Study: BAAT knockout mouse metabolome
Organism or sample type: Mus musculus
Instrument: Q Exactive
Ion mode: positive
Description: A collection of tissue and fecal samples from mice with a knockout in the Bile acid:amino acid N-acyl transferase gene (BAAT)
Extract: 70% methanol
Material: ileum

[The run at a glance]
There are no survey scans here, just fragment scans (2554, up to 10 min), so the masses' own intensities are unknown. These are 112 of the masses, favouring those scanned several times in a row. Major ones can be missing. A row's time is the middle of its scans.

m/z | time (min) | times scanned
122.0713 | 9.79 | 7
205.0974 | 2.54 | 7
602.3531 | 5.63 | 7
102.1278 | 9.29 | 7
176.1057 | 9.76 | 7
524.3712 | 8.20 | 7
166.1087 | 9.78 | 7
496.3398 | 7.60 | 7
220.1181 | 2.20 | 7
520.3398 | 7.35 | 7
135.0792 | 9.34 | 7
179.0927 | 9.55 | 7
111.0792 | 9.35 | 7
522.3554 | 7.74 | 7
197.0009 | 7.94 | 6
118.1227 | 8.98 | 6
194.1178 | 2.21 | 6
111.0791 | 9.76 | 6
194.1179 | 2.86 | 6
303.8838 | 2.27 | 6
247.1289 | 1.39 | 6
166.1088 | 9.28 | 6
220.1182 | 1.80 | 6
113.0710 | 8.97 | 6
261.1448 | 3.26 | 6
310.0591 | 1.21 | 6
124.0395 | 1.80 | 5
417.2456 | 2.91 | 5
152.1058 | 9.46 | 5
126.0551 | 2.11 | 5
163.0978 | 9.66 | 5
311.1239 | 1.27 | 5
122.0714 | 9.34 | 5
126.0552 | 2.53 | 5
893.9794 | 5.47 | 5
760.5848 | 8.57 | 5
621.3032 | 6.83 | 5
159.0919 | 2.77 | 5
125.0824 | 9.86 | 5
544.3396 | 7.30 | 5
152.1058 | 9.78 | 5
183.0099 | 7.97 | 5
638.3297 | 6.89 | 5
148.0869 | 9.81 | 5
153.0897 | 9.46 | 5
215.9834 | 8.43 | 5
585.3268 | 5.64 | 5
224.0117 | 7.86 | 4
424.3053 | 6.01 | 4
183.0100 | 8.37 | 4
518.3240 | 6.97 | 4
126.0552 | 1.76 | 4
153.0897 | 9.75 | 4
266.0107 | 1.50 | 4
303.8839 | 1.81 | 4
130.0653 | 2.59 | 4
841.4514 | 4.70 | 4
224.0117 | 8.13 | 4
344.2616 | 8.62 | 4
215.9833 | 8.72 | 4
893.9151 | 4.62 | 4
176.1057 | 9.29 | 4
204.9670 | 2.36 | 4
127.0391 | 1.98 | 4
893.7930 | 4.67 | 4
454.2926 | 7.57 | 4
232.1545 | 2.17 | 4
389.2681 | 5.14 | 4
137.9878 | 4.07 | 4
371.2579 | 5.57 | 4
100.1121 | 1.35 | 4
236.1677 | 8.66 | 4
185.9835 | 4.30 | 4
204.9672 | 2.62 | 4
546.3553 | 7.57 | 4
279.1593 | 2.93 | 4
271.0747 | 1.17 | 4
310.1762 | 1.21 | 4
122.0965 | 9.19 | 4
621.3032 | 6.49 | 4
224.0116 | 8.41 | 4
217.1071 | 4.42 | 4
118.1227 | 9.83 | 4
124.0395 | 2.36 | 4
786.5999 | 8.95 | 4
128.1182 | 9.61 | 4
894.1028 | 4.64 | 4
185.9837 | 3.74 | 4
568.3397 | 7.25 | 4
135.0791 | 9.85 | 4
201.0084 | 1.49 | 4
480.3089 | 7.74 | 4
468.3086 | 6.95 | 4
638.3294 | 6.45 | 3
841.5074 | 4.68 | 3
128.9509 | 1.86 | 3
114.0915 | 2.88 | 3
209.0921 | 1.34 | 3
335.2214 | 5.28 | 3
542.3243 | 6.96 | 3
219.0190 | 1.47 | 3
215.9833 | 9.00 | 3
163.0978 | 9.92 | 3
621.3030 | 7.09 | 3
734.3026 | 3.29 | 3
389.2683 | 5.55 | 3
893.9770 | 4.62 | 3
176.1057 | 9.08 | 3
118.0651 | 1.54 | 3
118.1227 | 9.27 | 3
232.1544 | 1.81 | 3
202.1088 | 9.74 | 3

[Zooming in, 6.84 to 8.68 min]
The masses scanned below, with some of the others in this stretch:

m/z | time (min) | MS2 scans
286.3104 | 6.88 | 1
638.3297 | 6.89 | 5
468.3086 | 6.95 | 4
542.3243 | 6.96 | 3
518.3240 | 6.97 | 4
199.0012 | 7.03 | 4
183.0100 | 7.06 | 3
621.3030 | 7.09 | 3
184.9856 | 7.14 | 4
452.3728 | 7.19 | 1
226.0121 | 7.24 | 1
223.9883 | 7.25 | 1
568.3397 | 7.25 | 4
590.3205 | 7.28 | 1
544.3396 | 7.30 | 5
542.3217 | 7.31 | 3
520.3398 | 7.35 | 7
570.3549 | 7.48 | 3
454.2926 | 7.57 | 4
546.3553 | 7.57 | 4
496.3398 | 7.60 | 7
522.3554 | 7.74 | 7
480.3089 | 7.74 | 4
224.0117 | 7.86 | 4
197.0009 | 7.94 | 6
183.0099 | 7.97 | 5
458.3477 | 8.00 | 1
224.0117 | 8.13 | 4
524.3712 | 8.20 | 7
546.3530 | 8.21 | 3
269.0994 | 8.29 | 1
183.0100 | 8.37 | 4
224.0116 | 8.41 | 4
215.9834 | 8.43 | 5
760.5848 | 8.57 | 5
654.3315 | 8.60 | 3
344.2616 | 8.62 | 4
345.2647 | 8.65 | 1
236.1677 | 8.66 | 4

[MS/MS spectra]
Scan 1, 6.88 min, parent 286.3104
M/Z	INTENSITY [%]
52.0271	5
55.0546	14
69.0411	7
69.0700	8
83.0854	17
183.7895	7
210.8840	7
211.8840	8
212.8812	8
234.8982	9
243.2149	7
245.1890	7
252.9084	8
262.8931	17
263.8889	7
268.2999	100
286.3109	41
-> Neutral losses: H2O to 268.2999. Fragments: 268.2999 C18H38N+, 83.0854 C6H11+. Likely the lipid SPB 18:0;O (C18H39NO, [M+H]+). Estimated probability 0.73.

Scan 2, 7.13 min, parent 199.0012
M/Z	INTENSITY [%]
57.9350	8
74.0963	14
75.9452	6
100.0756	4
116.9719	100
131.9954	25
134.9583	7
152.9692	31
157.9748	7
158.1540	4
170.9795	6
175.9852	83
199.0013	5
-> Reads as inorganic or metal-containing ion. Estimated probability 0.80.

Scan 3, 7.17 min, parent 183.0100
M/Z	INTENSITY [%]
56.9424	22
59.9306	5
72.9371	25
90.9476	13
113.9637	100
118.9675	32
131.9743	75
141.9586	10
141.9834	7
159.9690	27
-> Reads as inorganic or metal-containing ion. Estimated probability 0.80.

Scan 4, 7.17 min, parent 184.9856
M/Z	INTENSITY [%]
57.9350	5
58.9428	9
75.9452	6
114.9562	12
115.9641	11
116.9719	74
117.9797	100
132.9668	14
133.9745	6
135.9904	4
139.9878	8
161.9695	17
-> Reads as inorganic or metal-containing ion. Estimated probability 0.80.

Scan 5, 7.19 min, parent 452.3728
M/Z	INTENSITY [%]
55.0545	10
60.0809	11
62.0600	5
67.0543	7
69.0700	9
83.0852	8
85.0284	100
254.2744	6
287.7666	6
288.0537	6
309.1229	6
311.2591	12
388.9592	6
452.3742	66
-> The ion is C27H50NO4+. Estimated probability 0.97. Likely class: Fatty Acyls. This scan alone may not settle the call.

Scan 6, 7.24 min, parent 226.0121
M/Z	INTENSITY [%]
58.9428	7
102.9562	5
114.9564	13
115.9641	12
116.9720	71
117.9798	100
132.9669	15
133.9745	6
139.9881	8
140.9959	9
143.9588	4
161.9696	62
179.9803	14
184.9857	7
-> Reads as inorganic or metal-containing ion. Estimated probability 0.80.

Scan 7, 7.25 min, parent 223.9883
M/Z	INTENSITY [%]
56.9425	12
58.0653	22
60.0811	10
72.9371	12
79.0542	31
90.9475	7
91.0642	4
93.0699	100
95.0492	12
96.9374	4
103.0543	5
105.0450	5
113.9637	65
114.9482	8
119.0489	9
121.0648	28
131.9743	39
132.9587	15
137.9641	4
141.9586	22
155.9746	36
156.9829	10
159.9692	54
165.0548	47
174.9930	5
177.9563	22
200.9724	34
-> Reads as inorganic or metal-containing ion. Estimated probability 0.80.

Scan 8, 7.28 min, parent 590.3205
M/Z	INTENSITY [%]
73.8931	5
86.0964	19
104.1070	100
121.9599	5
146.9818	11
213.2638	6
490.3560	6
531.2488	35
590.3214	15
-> Tentatively the lipid LPC 22:6 (C30H50NO7P, [M+Na]+). Estimated probability 0.60.

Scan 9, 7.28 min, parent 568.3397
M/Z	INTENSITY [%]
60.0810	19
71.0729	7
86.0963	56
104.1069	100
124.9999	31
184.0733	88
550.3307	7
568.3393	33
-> Elutes with scan 8, and the two masses fit one molecule, C30H50NO7P, as [M+Na]+ there and [M+H]+ here. [M+H]+ of LPC 22:6, C30H50NO7P (rule-based lipid annotation). Double-bond position and branching are not determined.

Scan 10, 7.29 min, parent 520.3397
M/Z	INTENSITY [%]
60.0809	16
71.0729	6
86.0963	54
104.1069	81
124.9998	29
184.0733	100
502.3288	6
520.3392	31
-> [M+H]+ of LPC 18:2, C26H50NO7P (rule-based lipid annotation). The chain is known only by its carbons and double bonds.

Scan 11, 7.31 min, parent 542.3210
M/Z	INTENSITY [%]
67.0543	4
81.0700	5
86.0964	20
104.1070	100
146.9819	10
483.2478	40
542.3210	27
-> Elutes with scan 10, and the two masses fit one molecule, C26H50NO7P, as [M+H]+ there and [M+Na]+ here. The ion is then C26H50NNaO7P+.

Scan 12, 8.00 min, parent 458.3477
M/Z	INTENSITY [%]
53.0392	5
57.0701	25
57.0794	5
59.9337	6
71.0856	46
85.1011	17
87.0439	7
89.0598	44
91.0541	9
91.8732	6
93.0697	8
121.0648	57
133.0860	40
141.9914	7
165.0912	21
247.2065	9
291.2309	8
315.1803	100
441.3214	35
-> Neutral losses: NH3 to 441.3214. Tentatively CCCCCCC(C)(C)c1ccc(OCCOCCOCCOCCOCCO)cc1 or a related isomer (C25H44O6, [M+NH4]+). Estimated probability 0.52. Likely class: Benzene and substituted derivatives.
Ranked candidates for C25H44O6 [M+NH4]+:
CCCCCCC(C)(C)c1ccc(OCCOCCOCCOCCOCCO)cc1: 0.40
CCCCCCCCCc1ccc(OCCOCCOCCOCCOCCO)cc1: 0.12
CCC(C)CCC(CC)c1ccc(OCCOCCOCCOCCOCCO)cc1: 0.03
none of these: 0.45

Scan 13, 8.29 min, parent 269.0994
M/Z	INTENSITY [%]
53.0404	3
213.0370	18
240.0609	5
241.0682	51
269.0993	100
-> Neutral losses: C2H4 to 241.0682, C4H8 to 213.0370. Tentatively 2,4-Diethyl-thioxanthen-9-one, CCc1cc(CC)c2sc3ccccc3c(=O)c2c1 (C17H16OS, [M+H]+). Estimated probability 0.52. Likely class: Benzothiophenes.
Ranked candidates for C17H16OS [M+H]+:
2,4-Diethyl-thioxanthen-9-one, CCc1cc(CC)c2sc3ccccc3c(=O)c2c1: 0.52
1,2-diethylthioxanthen-9-one, CCc1ccc2sc3ccccc3c(=O)c2c1CC: 0.11
2,7-diethylthioxanthen-9-one, CCc1ccc2sc3ccc(CC)cc3c(=O)c2c1: 0.10
1,4-diethylthioxanthen-9-one, CCc1ccc(CC)c2c(=O)c3ccccc3sc12: 0.05
none of these: 0.22

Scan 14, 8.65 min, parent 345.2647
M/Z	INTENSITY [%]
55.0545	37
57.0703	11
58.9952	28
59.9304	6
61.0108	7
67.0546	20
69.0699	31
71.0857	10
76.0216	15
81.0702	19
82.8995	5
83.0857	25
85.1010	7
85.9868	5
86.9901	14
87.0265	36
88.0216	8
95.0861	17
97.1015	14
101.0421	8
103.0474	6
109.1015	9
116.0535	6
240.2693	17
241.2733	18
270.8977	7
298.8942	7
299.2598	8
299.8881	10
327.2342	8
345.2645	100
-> Neutral losses: CH2O2 to 299.2598. Ion C19H38NO2S+, likely [M+H]+ of C19H37NO2S; structure open. Estimated probability 0.88. Likely class: Carboxylic acids and derivatives. What was isolated is the M+1 isotope of that ion.

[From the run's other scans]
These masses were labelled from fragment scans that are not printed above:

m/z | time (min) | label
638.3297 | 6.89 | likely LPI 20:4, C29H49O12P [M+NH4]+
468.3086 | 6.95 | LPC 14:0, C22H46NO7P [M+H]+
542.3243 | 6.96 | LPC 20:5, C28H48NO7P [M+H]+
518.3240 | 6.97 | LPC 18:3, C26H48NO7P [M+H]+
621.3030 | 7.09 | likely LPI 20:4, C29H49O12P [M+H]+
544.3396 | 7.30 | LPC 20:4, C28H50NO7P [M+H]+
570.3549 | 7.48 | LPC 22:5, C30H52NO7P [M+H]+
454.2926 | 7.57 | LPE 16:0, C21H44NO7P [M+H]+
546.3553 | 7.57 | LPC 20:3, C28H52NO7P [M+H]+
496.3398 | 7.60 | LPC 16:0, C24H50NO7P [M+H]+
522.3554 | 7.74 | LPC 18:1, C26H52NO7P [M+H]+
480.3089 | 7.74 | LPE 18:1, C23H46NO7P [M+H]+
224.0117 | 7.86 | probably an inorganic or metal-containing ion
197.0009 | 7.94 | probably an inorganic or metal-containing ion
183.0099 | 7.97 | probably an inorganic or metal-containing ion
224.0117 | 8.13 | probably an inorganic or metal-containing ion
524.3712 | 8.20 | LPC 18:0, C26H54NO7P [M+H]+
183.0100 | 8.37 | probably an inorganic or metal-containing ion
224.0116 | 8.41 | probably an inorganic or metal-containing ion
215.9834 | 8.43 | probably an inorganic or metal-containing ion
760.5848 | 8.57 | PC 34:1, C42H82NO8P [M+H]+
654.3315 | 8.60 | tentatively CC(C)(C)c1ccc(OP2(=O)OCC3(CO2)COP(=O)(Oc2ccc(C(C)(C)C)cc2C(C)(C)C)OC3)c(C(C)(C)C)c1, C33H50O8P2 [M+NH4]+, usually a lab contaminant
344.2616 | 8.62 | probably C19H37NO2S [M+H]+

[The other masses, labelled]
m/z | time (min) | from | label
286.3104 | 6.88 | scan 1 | likely SPB 18:0;O, C18H39NO [M+H]+
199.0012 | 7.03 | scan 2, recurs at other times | probably an inorganic or metal-containing ion (perhaps background, or a peak's tail)
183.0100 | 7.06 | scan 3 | probably an inorganic or metal-containing ion
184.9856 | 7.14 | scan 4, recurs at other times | probably an inorganic or metal-containing ion (perhaps background, or a peak's tail)
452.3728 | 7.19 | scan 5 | probably C27H50NO4+
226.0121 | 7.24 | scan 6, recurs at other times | probably an inorganic or metal-containing ion (perhaps background, or a peak's tail)
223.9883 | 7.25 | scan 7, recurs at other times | probably an inorganic or metal-containing ion (perhaps background, or a peak's tail)
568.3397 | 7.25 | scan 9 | LPC 22:6, C30H50NO7P [M+H]+
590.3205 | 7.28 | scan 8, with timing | probably [M+Na]+ of the molecule that gives 568.3397 (LPC 22:6)
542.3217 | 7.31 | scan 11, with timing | probably [M+Na]+ of the molecule that gives 520.3398 (LPC 18:2)
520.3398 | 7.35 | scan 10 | LPC 18:2, C26H50NO7P [M+H]+
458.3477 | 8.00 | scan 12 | tentatively CCCCCCC(C)(C)c1ccc(OCCOCCOCCOCCOCCO)cc1 or an isomer, C25H44O6 [M+NH4]+, usually a lab contaminant
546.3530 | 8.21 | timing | probably [M+Na]+ of the molecule that gives 524.3712 (LPC 18:0)
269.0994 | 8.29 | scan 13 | tentatively 2,4-Diethyl-thioxanthen-9-one, C17H16OS [M+H]+, usually a lab contaminant
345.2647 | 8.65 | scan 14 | perhaps an isotope peak of C19H38NO2S+
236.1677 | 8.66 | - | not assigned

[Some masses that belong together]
- At 7.25 min, 2 masses probably come from one molecule, LPC 22:6 (C30H50NO7P): 568.3397 [M+H]+ and 590.3205 [M+Na]+.
- At 7.35 min, 2 masses probably come from one molecule, LPC 18:2 (C26H50NO7P): 520.3398 [M+H]+ and 542.3217 [M+Na]+.
- At 8.20 min, 2 masses probably come from one molecule, LPC 18:0 (C26H54NO7P): 524.3712 [M+H]+ and 546.3530 [M+Na]+.